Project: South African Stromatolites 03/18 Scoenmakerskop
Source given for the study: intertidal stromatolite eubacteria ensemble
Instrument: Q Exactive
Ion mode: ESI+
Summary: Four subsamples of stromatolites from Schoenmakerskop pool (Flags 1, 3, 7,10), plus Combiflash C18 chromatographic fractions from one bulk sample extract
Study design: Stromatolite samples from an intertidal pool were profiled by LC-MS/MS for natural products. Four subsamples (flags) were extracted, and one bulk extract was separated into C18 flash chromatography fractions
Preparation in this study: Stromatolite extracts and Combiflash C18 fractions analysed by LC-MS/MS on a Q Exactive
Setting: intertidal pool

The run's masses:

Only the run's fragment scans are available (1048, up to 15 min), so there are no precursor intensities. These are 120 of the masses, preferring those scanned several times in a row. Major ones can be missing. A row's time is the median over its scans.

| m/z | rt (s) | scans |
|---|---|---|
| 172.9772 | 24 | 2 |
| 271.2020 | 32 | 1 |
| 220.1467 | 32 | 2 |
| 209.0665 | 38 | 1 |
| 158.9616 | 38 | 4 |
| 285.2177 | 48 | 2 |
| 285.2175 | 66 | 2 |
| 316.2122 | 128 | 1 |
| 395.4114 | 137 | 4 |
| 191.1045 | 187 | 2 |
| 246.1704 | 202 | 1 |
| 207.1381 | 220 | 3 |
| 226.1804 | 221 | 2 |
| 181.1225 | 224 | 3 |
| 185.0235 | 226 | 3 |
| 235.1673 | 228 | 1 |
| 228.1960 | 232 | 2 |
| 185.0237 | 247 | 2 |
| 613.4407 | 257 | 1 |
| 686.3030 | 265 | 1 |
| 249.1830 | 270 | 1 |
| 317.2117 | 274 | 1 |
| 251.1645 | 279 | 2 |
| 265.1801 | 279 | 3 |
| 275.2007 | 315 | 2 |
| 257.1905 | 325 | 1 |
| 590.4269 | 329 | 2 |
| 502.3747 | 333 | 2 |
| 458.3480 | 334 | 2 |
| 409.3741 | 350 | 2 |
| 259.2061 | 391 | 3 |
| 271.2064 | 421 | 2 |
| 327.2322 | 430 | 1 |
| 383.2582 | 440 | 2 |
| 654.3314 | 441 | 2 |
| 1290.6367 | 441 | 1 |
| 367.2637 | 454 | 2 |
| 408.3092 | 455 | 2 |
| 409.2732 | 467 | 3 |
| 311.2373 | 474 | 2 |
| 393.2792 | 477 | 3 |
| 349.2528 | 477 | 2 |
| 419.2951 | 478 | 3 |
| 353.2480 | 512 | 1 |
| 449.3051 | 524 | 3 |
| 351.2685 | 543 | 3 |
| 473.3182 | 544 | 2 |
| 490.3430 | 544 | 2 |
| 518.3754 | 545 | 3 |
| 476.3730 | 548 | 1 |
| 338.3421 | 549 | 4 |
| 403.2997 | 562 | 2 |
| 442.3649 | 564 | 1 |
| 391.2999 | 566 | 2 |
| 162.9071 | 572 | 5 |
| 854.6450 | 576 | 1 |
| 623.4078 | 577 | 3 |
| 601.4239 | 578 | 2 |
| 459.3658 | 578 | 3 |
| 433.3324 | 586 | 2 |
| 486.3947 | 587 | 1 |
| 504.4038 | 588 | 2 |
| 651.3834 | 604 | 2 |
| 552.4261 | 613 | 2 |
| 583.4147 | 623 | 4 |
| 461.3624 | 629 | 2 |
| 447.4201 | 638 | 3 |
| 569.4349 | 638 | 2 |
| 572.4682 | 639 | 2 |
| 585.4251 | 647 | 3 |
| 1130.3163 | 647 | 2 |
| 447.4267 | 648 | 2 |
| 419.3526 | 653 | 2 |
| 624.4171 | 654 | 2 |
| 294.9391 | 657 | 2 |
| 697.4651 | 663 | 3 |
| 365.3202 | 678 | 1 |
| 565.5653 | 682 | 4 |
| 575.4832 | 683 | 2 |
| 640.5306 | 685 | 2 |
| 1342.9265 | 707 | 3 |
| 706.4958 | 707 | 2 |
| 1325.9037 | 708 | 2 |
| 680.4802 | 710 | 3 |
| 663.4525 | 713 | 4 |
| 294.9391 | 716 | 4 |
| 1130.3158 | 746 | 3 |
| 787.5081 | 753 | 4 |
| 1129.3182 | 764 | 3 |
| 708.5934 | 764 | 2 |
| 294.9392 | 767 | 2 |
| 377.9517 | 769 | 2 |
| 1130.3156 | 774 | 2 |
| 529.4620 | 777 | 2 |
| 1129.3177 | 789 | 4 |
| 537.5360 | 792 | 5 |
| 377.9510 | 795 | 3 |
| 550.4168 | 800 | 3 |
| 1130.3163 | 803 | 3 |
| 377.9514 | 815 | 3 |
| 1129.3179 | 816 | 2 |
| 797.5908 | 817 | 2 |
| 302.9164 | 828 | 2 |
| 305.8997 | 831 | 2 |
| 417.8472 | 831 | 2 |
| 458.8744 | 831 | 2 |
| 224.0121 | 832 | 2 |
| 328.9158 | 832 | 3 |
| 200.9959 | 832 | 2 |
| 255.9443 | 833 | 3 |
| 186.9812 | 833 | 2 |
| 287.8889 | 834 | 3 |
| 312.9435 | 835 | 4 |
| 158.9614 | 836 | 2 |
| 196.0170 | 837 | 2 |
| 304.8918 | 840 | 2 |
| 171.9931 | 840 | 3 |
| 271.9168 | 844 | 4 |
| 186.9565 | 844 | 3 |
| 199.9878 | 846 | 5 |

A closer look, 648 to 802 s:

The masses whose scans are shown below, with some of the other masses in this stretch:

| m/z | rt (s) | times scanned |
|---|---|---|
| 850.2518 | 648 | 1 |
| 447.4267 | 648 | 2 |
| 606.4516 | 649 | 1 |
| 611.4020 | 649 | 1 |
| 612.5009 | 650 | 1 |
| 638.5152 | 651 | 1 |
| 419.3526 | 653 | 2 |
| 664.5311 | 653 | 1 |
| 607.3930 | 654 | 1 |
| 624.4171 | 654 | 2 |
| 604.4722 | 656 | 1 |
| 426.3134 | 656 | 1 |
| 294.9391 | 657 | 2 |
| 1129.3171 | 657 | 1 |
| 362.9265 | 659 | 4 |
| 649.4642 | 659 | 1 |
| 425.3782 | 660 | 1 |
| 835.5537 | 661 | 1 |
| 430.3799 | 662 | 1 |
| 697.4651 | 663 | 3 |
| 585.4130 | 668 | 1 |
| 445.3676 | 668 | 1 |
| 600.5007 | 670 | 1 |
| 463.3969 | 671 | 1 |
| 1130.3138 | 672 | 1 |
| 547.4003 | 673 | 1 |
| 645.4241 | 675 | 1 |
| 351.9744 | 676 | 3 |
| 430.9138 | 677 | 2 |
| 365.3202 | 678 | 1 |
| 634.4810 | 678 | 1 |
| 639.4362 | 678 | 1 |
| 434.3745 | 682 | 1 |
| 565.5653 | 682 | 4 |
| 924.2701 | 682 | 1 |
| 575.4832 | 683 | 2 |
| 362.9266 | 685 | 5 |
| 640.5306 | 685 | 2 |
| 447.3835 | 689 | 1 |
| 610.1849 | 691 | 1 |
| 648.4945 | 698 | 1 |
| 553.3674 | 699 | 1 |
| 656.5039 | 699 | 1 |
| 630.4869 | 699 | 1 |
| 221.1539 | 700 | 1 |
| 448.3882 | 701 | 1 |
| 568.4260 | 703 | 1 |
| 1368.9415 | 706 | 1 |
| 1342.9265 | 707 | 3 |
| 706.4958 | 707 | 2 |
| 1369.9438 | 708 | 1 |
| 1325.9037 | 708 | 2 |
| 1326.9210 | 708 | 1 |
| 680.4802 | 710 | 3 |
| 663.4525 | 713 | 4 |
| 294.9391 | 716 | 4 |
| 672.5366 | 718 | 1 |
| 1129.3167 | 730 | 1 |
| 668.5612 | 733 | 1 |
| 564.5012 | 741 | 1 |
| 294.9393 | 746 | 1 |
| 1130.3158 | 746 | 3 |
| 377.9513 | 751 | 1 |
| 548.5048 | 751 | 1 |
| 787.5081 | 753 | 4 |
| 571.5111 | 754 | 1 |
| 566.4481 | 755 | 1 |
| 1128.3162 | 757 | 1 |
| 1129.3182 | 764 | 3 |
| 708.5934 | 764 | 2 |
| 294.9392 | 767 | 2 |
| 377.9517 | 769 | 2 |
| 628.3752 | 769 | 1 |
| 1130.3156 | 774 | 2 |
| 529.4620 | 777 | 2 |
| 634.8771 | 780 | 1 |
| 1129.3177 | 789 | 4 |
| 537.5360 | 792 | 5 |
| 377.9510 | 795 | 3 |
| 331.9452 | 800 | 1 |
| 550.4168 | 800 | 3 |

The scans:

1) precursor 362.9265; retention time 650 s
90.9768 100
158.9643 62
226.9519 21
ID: Reads as salt cluster ion. (p = 0.80)

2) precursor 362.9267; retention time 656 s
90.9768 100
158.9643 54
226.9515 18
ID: Reads as salt cluster ion. (p = 0.94)

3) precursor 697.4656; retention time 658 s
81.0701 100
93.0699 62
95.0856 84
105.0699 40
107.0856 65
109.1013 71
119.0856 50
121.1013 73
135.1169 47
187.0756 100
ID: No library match. Ranked ion formulas (unconfirmed): C37H65N2O10+, score 0.18; C40H66NaO8+, score 0.09. Fragments with one fitting formula: 135.1169 C10H15+, 121.1013 C9H13+, 119.0856 C9H11+, 109.1013 C8H13+, 107.0856 C8H11+, 105.0699 C8H9+, 95.0856 C7H11+, 93.0699 C7H9+, 81.0701 C6H9+.

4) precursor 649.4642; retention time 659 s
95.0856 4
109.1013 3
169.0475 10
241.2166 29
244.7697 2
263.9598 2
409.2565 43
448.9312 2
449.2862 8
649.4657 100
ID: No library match. Ranked ion formulas (unconfirmed): C36H66NaO8+, score 0.30. Fragments with one fitting formula: 109.1013 C8H13+, 95.0856 C7H11+.

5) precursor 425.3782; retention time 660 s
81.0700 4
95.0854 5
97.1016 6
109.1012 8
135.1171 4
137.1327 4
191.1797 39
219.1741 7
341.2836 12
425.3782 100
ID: Ion formula C30H49O+; adduct and structure open. (p = 0.99).
Fragment ions: 81.0700: C6H9+; 95.0854: C7H11+; 97.1016: C7H13+; 109.1012: C8H13+; 135.1171: C10H15+; 137.1327: C10H17+; 191.1797: C14H23+; 219.1741: C15H23O+; 341.2836: C24H37O+ (C6H12 lost); 425.3782: C30H49O+ precursor

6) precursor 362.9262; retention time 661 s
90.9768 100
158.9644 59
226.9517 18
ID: Reads as salt cluster ion. (p = 0.94)

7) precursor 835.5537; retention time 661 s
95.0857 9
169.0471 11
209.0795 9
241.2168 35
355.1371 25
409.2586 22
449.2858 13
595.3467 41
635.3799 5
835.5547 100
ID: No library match. Formula: undetermined. Fragments with one fitting formula: 95.0857 C7H11+.

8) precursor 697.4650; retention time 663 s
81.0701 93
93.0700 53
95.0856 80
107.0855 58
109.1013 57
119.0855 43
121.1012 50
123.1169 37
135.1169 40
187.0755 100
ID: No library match. Ranked ion formulas (unconfirmed): C37H65N2O10+, score 0.29. Fragments with one fitting formula: 135.1169 C10H15+, 123.1169 C9H15+, 121.1012 C9H13+, 119.0855 C9H11+, 109.1013 C8H13+, 107.0855 C8H11+, 95.0856 C7H11+, 93.0700 C7H9+, 81.0701 C6H9+.

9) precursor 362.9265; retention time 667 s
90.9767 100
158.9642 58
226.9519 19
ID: Reads as salt cluster ion. (p = 0.80)

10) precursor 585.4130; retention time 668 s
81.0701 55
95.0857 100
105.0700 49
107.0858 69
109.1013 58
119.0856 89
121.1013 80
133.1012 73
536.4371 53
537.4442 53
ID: Level 4: C36H56O6 | [M+H]+.
Fragment ions: 81.0701: C6H9+; 95.0857: C7H11+; 105.0700: C8H9+; 107.0858: C8H11+; 109.1013: C8H13+; 119.0856: C9H11+; 121.1013: C9H13+; 133.1012: C10H13+

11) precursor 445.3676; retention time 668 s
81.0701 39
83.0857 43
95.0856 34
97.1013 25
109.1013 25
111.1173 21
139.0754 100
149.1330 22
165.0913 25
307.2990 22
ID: Ion formula C29H49O3+; adduct and structure open. (p = 0.98).
Fragment ions: 81.0701: C6H9+; 83.0857: C6H11+; 95.0856: C7H11+; 97.1013: C7H13+; 109.1013: C8H13+; 111.1173: C8H15+; 139.0754: C8H11O2+; 149.1330: C11H17+; 165.0913: C10H13O2+; 307.2990: C21H39O+

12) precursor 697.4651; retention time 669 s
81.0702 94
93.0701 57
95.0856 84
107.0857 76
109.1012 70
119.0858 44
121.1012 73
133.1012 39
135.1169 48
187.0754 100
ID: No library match. Ranked ion formulas (unconfirmed): C37H65N2O10+, score 0.28. Fragments with one fitting formula: 135.1169 C10H15+, 133.1012 C10H13+, 121.1012 C9H13+, 119.0858 C9H11+, 109.1012 C8H13+, 107.0857 C8H11+, 95.0856 C7H11+, 93.0701 C7H9+, 81.0702 C6H9+.

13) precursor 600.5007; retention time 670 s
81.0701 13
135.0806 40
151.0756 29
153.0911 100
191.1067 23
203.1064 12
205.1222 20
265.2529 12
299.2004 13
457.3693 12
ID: Best ion formula, uncertain: C38H66NO4+. (p = 0.55).
Fragment ions: 81.0701: C6H9+; 135.0806: C9H11O+; 151.0756: C9H11O2+; 153.0911: C9H13O2+; 191.1067: C12H15O2+; 203.1064: C13H15O2+; 205.1222: C13H17O2+; 265.2529: C18H33O+; 299.2004: C20H27O2+; 457.3693: C30H49O3+

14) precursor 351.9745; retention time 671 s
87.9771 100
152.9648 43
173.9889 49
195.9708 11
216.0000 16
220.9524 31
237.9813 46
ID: Reads as inorganic or metal-containing ion. (p = 0.80)

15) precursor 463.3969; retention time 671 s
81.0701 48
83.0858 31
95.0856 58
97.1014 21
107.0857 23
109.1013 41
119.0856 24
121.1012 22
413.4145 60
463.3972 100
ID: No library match. Ranked ion formulas (unconfirmed): C30H55OS+, score 0.68. Assuming C30H55OS+: fragment formulas: 413.4145 C30H53+, 121.1012 C9H13+, 119.0856 C9H11+, 109.1013 C8H13+, 107.0857 C8H11+, 97.1014 C7H13+, 95.0856 C7H11+, 83.0858 C6H11+, 81.0701 C6H9+.

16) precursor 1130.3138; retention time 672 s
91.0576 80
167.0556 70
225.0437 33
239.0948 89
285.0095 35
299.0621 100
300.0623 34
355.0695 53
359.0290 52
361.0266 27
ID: Reads as siloxane background ion. (p = 0.95)

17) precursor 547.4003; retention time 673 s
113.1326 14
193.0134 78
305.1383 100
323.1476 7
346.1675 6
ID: Likely formula C33H54O6 ([M+H]+, ion C33H55O6+). (p = 0.99). Class: Benzene and substituted derivatives.
Fragment ions: 113.1326: C8H17+; 193.0134: C9H5O5+; 305.1383: C17H21O5+

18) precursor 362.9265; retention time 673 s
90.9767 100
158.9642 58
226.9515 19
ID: Reads as salt cluster ion. (p = 0.80)

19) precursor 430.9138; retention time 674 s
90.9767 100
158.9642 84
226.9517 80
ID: Reads as salt cluster ion. (p = 0.84)

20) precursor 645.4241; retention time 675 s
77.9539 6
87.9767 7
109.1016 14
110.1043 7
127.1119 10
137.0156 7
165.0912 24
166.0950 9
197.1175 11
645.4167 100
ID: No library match. Formula: undetermined. Fragments with one fitting formula: 127.1119 C8H15O+, 109.1016 C8H13+.

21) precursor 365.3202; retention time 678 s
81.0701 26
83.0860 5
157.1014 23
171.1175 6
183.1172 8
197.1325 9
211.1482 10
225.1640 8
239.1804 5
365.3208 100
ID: Likely formula C27H44O2 ([M+H-2H2O]+, ion C27H41+). (p = 0.80). Class: Steroids and steroid derivatives.
Fragment ions: 81.0701: C6H9+; 83.0860: C6H11+; 157.1014: C12H13+; 171.1175: C13H15+; 183.1172: C14H15+; 197.1325: C15H17+; 211.1482: C16H19+; 225.1640: C17H21+; 239.1804: C18H23+; 365.3208: C27H41+ precursor

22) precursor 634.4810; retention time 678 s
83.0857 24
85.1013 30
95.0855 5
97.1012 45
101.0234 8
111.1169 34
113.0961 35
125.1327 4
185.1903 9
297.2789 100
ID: Best ion formula, uncertain: C34H69NO7P+. (p = 0.72).
Fragment ions: 83.0857: C6H11+; 85.1013: C6H13+; 95.0855: C7H11+; 97.1012: C7H13+; 101.0234: C4H5O3+; 111.1169: C8H15+; 113.0961: C7H13O+; 125.1327: C9H17+; 185.1903: C12H25O+; 297.2789: C19H37O2+

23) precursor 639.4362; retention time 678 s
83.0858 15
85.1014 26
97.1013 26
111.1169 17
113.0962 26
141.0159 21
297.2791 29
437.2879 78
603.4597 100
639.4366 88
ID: Best ion formula, uncertain: C34H65NaO7P+. This ion alone may not settle the call.

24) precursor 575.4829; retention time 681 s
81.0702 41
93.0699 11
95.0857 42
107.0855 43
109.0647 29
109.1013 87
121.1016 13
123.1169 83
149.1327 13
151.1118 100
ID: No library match. Ranked ion formulas (unconfirmed): C40H63O2+, score 0.86; C38H64NaO2+, score 0.08. Assuming C40H63O2+: fragment formulas: 151.1118 C10H15O+, 149.1327 C11H17+, 123.1169 C9H15+, 121.1016 C9H13+, 109.1013 C8H13+, 109.0647 C7H9O+, 107.0855 C8H11+, 95.0857 C7H11+, 93.0699 C7H9+, 81.0702 C6H9+.

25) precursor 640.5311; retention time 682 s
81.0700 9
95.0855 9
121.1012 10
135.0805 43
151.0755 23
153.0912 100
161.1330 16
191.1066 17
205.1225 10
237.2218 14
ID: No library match. Ranked ion formulas (unconfirmed): C41H70NO4+, score 0.85. Top candidate: [M+NH4]+ of C41H66O4. Assuming C41H70NO4+: fragments: 237.2218 C16H29O+, 205.1225 C13H17O2+, 191.1066 C12H15O2+, 161.1330 C12H17+, 153.0912 C9H13O2+, 151.0755 C9H11O2+, 135.0805 C9H11O+, 121.1012 C9H13+, 95.0855 C7H11+, 81.0700 C6H9+.

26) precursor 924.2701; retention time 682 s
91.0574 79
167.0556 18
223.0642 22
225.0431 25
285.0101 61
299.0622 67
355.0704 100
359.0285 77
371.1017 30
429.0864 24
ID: Reads as siloxane background ion. (p = 0.95)

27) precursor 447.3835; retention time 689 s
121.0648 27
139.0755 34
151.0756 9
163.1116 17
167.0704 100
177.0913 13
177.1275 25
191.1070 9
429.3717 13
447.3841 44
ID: Best ion formula, uncertain: C29H51O3+. (p = 0.65).
Fragment ions: 121.0648: C8H9O+; 139.0755: C8H11O2+; 151.0756: C9H11O2+; 163.1116: C11H15O+; 167.0704: C9H11O3+; 177.0913: C11H13O2+; 177.1275: C12H17O+; 191.1070: C12H15O2+; 429.3717: C29H49O2+ (H2O lost); 447.3841: C29H51O3+ precursor

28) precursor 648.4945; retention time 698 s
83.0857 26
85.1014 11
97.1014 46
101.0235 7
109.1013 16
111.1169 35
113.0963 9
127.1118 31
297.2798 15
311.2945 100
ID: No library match. Ranked ion formulas (unconfirmed): C37H66N3O6+, score 0.45; C35H71NO7P+, score 0.18. Fragments with one fitting formula: 127.1118 C8H15O+, 113.0963 C7H13O+, 111.1169 C8H15+, 109.1013 C8H13+, 101.0235 C4H5O3+, 97.1014 C7H13+, 85.1014 C6H13+, 83.0857 C6H11+.

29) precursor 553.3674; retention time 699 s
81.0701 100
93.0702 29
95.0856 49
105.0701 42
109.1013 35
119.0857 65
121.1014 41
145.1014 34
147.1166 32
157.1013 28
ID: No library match. Ranked ion formulas (unconfirmed): C38H49O3+, score 0.68. Assuming C38H49O3+: assigned product ions: 157.1013 C12H13+, 147.1166 C11H15+, 145.1014 C11H13+, 121.1014 C9H13+, 119.0857 C9H11+, 109.1013 C8H13+, 105.0701 C8H9+, 95.0856 C7H11+, 93.0702 C7H9+, 81.0701 C6H9+.

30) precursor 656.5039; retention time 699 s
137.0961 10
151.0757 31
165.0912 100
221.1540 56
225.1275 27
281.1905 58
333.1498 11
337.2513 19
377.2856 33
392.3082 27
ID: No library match. Ranked ion formulas (unconfirmed): C44H66NO3+, score 0.50. Assuming C44H66NO3+: assigned ions: 377.2856 C27H37O+, 337.2513 C24H33O+, 333.1498 C22H21O3+, 281.1905 C20H25O+, 225.1275 C16H17O+, 221.1540 C14H21O2+, 165.0912 C10H13O2+, 151.0757 C9H11O2+, 137.0961 C9H13O+.

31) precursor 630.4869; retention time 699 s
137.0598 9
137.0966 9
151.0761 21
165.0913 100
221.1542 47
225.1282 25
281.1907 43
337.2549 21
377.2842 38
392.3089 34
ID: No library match. Ranked ion formulas (unconfirmed): C42H64NO3+, score 0.10. Fragments with one fitting formula: 151.0761 C9H11O2+, 137.0966 C9H13O+.

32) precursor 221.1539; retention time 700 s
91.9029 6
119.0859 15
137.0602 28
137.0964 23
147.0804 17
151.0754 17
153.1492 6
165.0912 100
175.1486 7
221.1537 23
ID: Ion formula C14H21O2+; adduct and structure open. (p = 1.00).
Fragment ions: 119.0859: C9H11+; 137.0602: C8H9O2+ (C6H12 lost); 137.0964: C9H13O+ (C5H8O lost); 147.0804: C10H11O+ (C4H10O lost); 151.0754: C9H11O2+ (C5H10 lost); 165.0912: C10H13O2+ (C4H8 lost); 175.1486: C13H19+ (CH2O2 lost); 221.1537: C14H21O2+ precursor

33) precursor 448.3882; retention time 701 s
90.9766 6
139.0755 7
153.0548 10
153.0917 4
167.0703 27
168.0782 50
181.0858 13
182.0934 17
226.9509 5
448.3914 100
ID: Best ion formula, uncertain: C29H51O3+. What was isolated is the M+1 isotope of that ion. (p = 0.58)

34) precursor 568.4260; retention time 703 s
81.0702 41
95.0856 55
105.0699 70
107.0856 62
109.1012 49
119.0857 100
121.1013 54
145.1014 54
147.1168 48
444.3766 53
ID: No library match. Ranked ion formulas (unconfirmed): C38H54N3O+, score 0.23. Fragments with one fitting formula: 147.1168 C11H15+, 145.1014 C11H13+, 121.1013 C9H13+, 119.0857 C9H11+, 109.1012 C8H13+, 107.0856 C8H11+, 105.0699 C8H9+, 95.0856 C7H11+, 81.0702 C6H9+.

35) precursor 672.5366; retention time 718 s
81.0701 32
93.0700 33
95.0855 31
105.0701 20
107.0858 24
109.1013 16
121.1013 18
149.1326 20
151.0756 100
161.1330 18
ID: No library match. Ranked ion formulas (unconfirmed): C45H70NO3+, score 0.61; C38H75NO6P+, score 0.09. Assuming C45H70NO3+: fragments: 161.1330 C12H17+, 151.0756 C9H11O2+, 149.1326 C11H17+, 121.1013 C9H13+, 109.1013 C8H13+, 107.0858 C8H11+, 105.0701 C8H9+, 95.0855 C7H11+, 93.0700 C7H9+, 81.0701 C6H9+.

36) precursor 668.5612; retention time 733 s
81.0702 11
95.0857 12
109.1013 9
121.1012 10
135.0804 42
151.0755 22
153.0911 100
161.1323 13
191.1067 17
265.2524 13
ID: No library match. Ranked ion formulas (unconfirmed): C43H74NO4+, score 0.83. Top candidate: [M+NH4]+ of C43H70O4. Assuming C43H74NO4+: assigned ions: 265.2524 C18H33O+, 191.1067 C12H15O2+, 161.1323 C12H17+, 153.0911 C9H13O2+, 151.0755 C9H11O2+, 135.0804 C9H11O+, 121.1012 C9H13+, 109.1013 C8H13+, 95.0857 C7H11+, 81.0702 C6H9+.

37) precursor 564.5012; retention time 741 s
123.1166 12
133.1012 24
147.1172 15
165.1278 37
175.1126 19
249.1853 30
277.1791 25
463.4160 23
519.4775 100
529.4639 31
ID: Likely formula C35H62O4 ([M+NH4]+, ion C35H66NO4+). This scan alone may not settle the call. (p = 0.88).
Fragment ions: 123.1166: C9H15+; 133.1012: C10H13+; 147.1172: C11H15+; 165.1278: C11H17O+; 175.1126: C12H15O+; 249.1853: C16H25O2+; 277.1791: C17H25O3+; 463.4160: C30H55O3+; 519.4775: C34H63O3+ (CH3NO lost); 529.4639: C35H61O3+ (H2O + NH3 lost)

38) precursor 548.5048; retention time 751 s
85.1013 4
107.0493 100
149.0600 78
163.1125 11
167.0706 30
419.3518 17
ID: Likely Irganox 1076, CCCCCCCCCCCCCCCCCCOC(=O)CCc1cc(C(C)(C)C)c(O)c(C(C)(C)C)c1 or a close isomer (C35H62O3, [M+NH4]+). (p = 0.82). Class: Fatty Acyls.
Fragment ions: 85.1013: C6H13+; 107.0493: C7H7O+; 149.0600: C9H9O2+; 163.1125: C11H15O+; 167.0706: C9H11O3+; 419.3518: C27H47O3+

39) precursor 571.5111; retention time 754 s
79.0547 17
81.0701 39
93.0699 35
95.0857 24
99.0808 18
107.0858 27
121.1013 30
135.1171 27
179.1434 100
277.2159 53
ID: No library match. Ranked ion formulas (unconfirmed): C38H67O3+, score 0.54. Top candidate: [M+H]+ of C38H66O3. Assuming C38H67O3+: fragment formulas: 277.2159 C18H29O2+, 179.1434 C12H19O+, 135.1171 C10H15+, 121.1013 C9H13+, 107.0858 C8H11+, 99.0808 C6H11O+, 95.0857 C7H11+, 93.0699 C7H9+, 81.0701 C6H9+, 79.0547 C6H7+.

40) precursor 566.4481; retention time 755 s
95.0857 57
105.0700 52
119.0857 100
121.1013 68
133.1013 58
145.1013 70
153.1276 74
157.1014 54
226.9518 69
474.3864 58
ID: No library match. Formula: undetermined. Fragments with one fitting formula: 157.1014 C12H13+, 153.1276 C10H17O+, 145.1013 C11H13+, 133.1013 C10H13+, 121.1013 C9H13+, 119.0857 C9H11+, 105.0700 C8H9+, 95.0857 C7H11+.

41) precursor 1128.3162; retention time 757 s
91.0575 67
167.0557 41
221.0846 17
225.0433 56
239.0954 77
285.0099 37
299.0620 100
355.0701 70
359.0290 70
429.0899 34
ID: Reads as siloxane background ion. (p = 0.95)

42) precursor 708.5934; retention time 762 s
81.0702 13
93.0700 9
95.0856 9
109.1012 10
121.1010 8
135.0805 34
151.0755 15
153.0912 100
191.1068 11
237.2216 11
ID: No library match. Ranked ion formulas (unconfirmed): C46H78NO4+, score 0.82. Top candidate: [M+NH4]+ of C46H74O4. Assuming C46H78NO4+: fragment formulas: 237.2216 C16H29O+, 191.1068 C12H15O2+, 153.0912 C9H13O2+, 151.0755 C9H11O2+, 135.0805 C9H11O+, 121.1010 C9H13+, 109.1012 C8H13+, 95.0856 C7H11+, 93.0700 C7H9+, 81.0702 C6H9+.

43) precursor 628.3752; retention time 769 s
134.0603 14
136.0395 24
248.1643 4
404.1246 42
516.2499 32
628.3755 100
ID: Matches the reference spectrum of Bemotrizinol. Formula C38H49N3O5, ion [M+H]+, structure C(CCC)C(CC)COc1ccc(-c2nc(-c3ccc(OC)cc3)nc(-c3ccc(OCC(CC)CCCC)cc3O)n2)c(O)c1. Class: Benzenoids / Phenol ethers.
Fragment ions: 134.0603: C8H8NO+; 136.0395: C7H6NO2+; 248.1643: C15H22NO2+; 404.1246: C22H18N3O5+; 516.2499: C30H34N3O5+; 628.3755: C38H50N3O5+ precursor

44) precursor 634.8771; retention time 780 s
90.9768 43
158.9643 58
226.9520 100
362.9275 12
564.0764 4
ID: Reads as salt cluster ion. (p = 0.80)

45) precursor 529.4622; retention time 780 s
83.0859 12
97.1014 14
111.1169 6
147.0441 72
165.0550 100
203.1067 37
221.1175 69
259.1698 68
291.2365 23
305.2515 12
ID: Tentatively CCCCCCCCCCCCCCCCCCOC(=O)C=Cc1cc(C(C)(C)C)c(O)c(C(C)(C)C)c1 or a related isomer (C35H60O3, [M+H]+). (p = 0.68).
Fragment ions: 83.0859: C6H11+; 97.1014: C7H13+; 111.1169: C8H15+; 147.0441: C9H7O2+; 165.0550: C9H9O3+; 203.1067: C13H15O2+; 221.1175: C13H17O3+; 259.1698: C17H23O2+

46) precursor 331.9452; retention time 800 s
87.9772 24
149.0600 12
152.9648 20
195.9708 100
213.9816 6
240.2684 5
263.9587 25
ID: Reads as inorganic or metal-containing ion. (p = 0.80)

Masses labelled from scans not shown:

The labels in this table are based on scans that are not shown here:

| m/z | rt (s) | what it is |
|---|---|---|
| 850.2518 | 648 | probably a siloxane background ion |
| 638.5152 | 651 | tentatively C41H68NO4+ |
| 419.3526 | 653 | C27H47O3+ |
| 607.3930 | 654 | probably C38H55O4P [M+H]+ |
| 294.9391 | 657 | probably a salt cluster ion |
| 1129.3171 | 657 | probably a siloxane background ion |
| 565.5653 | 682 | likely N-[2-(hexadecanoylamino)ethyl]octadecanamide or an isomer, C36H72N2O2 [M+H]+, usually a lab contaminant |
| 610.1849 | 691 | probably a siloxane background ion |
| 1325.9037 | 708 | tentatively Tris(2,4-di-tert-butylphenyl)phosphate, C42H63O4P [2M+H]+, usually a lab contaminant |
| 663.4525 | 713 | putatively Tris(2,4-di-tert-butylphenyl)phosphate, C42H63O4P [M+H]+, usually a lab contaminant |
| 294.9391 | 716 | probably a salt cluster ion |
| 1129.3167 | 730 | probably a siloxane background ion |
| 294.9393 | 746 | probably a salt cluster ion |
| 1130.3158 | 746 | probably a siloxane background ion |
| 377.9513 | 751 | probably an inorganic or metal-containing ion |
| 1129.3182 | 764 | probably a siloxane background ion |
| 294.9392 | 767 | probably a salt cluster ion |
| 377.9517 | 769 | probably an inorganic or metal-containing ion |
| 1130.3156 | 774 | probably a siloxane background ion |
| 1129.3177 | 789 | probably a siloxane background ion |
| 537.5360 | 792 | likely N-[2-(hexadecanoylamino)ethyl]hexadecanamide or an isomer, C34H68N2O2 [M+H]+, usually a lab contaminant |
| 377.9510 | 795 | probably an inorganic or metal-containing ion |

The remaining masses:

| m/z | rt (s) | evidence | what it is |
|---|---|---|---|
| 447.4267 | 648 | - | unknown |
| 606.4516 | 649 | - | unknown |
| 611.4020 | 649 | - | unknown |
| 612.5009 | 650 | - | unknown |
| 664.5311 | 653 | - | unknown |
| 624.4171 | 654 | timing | probably [M+NH4]+ of the molecule that gives 607.3930 (C38H55O4P) |
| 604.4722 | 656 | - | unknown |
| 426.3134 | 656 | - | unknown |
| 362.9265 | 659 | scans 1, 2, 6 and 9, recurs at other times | probably a salt cluster ion (perhaps background, or a peak's tail) |
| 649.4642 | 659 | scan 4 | unknown |
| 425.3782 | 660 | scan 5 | C30H49O+ |
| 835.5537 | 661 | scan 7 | unknown |
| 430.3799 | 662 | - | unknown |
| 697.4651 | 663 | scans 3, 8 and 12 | unknown |
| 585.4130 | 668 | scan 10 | probably C36H56O6 [M+H]+ |
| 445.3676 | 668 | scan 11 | C29H49O3+ |
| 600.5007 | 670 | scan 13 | tentatively C38H66NO4+ |
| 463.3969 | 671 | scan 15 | unknown |
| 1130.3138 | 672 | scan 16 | probably a siloxane background ion |
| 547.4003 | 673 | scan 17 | probably C33H54O6 [M+H]+ |
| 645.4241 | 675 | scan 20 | unknown |
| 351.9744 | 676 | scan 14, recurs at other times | probably an inorganic or metal-containing ion (perhaps background, or a peak's tail) |
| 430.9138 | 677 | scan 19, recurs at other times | probably a salt cluster ion (perhaps background, or a peak's tail) |
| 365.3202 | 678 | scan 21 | probably C27H44O2 [M+H-2H2O]+ |
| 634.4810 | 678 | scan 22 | tentatively C34H69NO7P+ |
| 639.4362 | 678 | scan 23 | tentatively C34H65NaO7P+ |
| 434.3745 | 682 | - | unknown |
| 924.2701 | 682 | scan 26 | probably a siloxane background ion |
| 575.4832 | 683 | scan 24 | unknown |
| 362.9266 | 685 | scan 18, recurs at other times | probably a salt cluster ion (perhaps background, or a peak's tail) |
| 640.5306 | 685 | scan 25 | unknown |
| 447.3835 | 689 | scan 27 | tentatively C29H51O3+ |
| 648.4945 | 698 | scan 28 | unknown |
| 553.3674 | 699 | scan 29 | unknown |
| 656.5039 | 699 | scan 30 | unknown |
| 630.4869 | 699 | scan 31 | unknown |
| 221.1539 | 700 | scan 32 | C14H21O2+ |
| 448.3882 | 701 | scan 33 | perhaps an isotope peak of C29H51O3+ |
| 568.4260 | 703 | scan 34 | unknown |
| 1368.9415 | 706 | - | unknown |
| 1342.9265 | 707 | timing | probably [2M+NH4]+ of the molecule that gives 1325.9037 (tentatively Tris(2,4-di-tert-butylphenyl)phosphate), usually a lab contaminant |
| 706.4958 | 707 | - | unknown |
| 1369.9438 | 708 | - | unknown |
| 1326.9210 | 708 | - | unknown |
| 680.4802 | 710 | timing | probably [M+NH4]+ of the molecule that gives 663.4525 (putatively Tris(2,4-di-tert-butylphenyl)phosphate), usually a lab contaminant |
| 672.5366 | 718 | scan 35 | unknown |
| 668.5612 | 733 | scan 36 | unknown |
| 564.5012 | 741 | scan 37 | probably C35H62O4 [M+NH4]+ |
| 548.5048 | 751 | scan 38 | likely Irganox 1076 or an isomer, C35H62O3 [M+NH4]+, usually a lab contaminant |
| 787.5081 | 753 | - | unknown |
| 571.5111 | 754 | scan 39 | unknown |
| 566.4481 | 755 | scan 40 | unknown |
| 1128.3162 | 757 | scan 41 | probably a siloxane background ion |
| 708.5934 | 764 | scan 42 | unknown |
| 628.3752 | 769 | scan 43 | putatively Bemotrizinol, C38H49N3O5 [M+H]+, usually a lab contaminant |
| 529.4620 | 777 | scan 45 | tentatively CCCCCCCCCCCCCCCCCCOC(=O)C=Cc1cc(C(C)(C)C)c(O)c(C(C)(C)C)c1 or an isomer, C35H60O3 [M+H]+, usually a lab contaminant |
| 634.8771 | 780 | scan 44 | probably a salt cluster ion |
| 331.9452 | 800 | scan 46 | probably an inorganic or metal-containing ion |
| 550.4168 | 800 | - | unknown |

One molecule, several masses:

- At 654 s, 2 masses probably come from one molecule, C38H55O4P: 607.3930 [M+H]+ and 624.4171 [M+NH4]+.
- At 708 s, 2 masses probably come from one molecule, tentatively Tris(2,4-di-tert-butylphenyl)phosphate (C42H63O4P), usually a lab contaminant: 1325.9037 [2M+H]+ and 1342.9265 [2M+NH4]+.
- At 713 s, 2 masses probably come from one molecule, putatively Tris(2,4-di-tert-butylphenyl)phosphate (C42H63O4P), usually a lab contaminant: 663.4525 [M+H]+ and 680.4802 [M+NH4]+.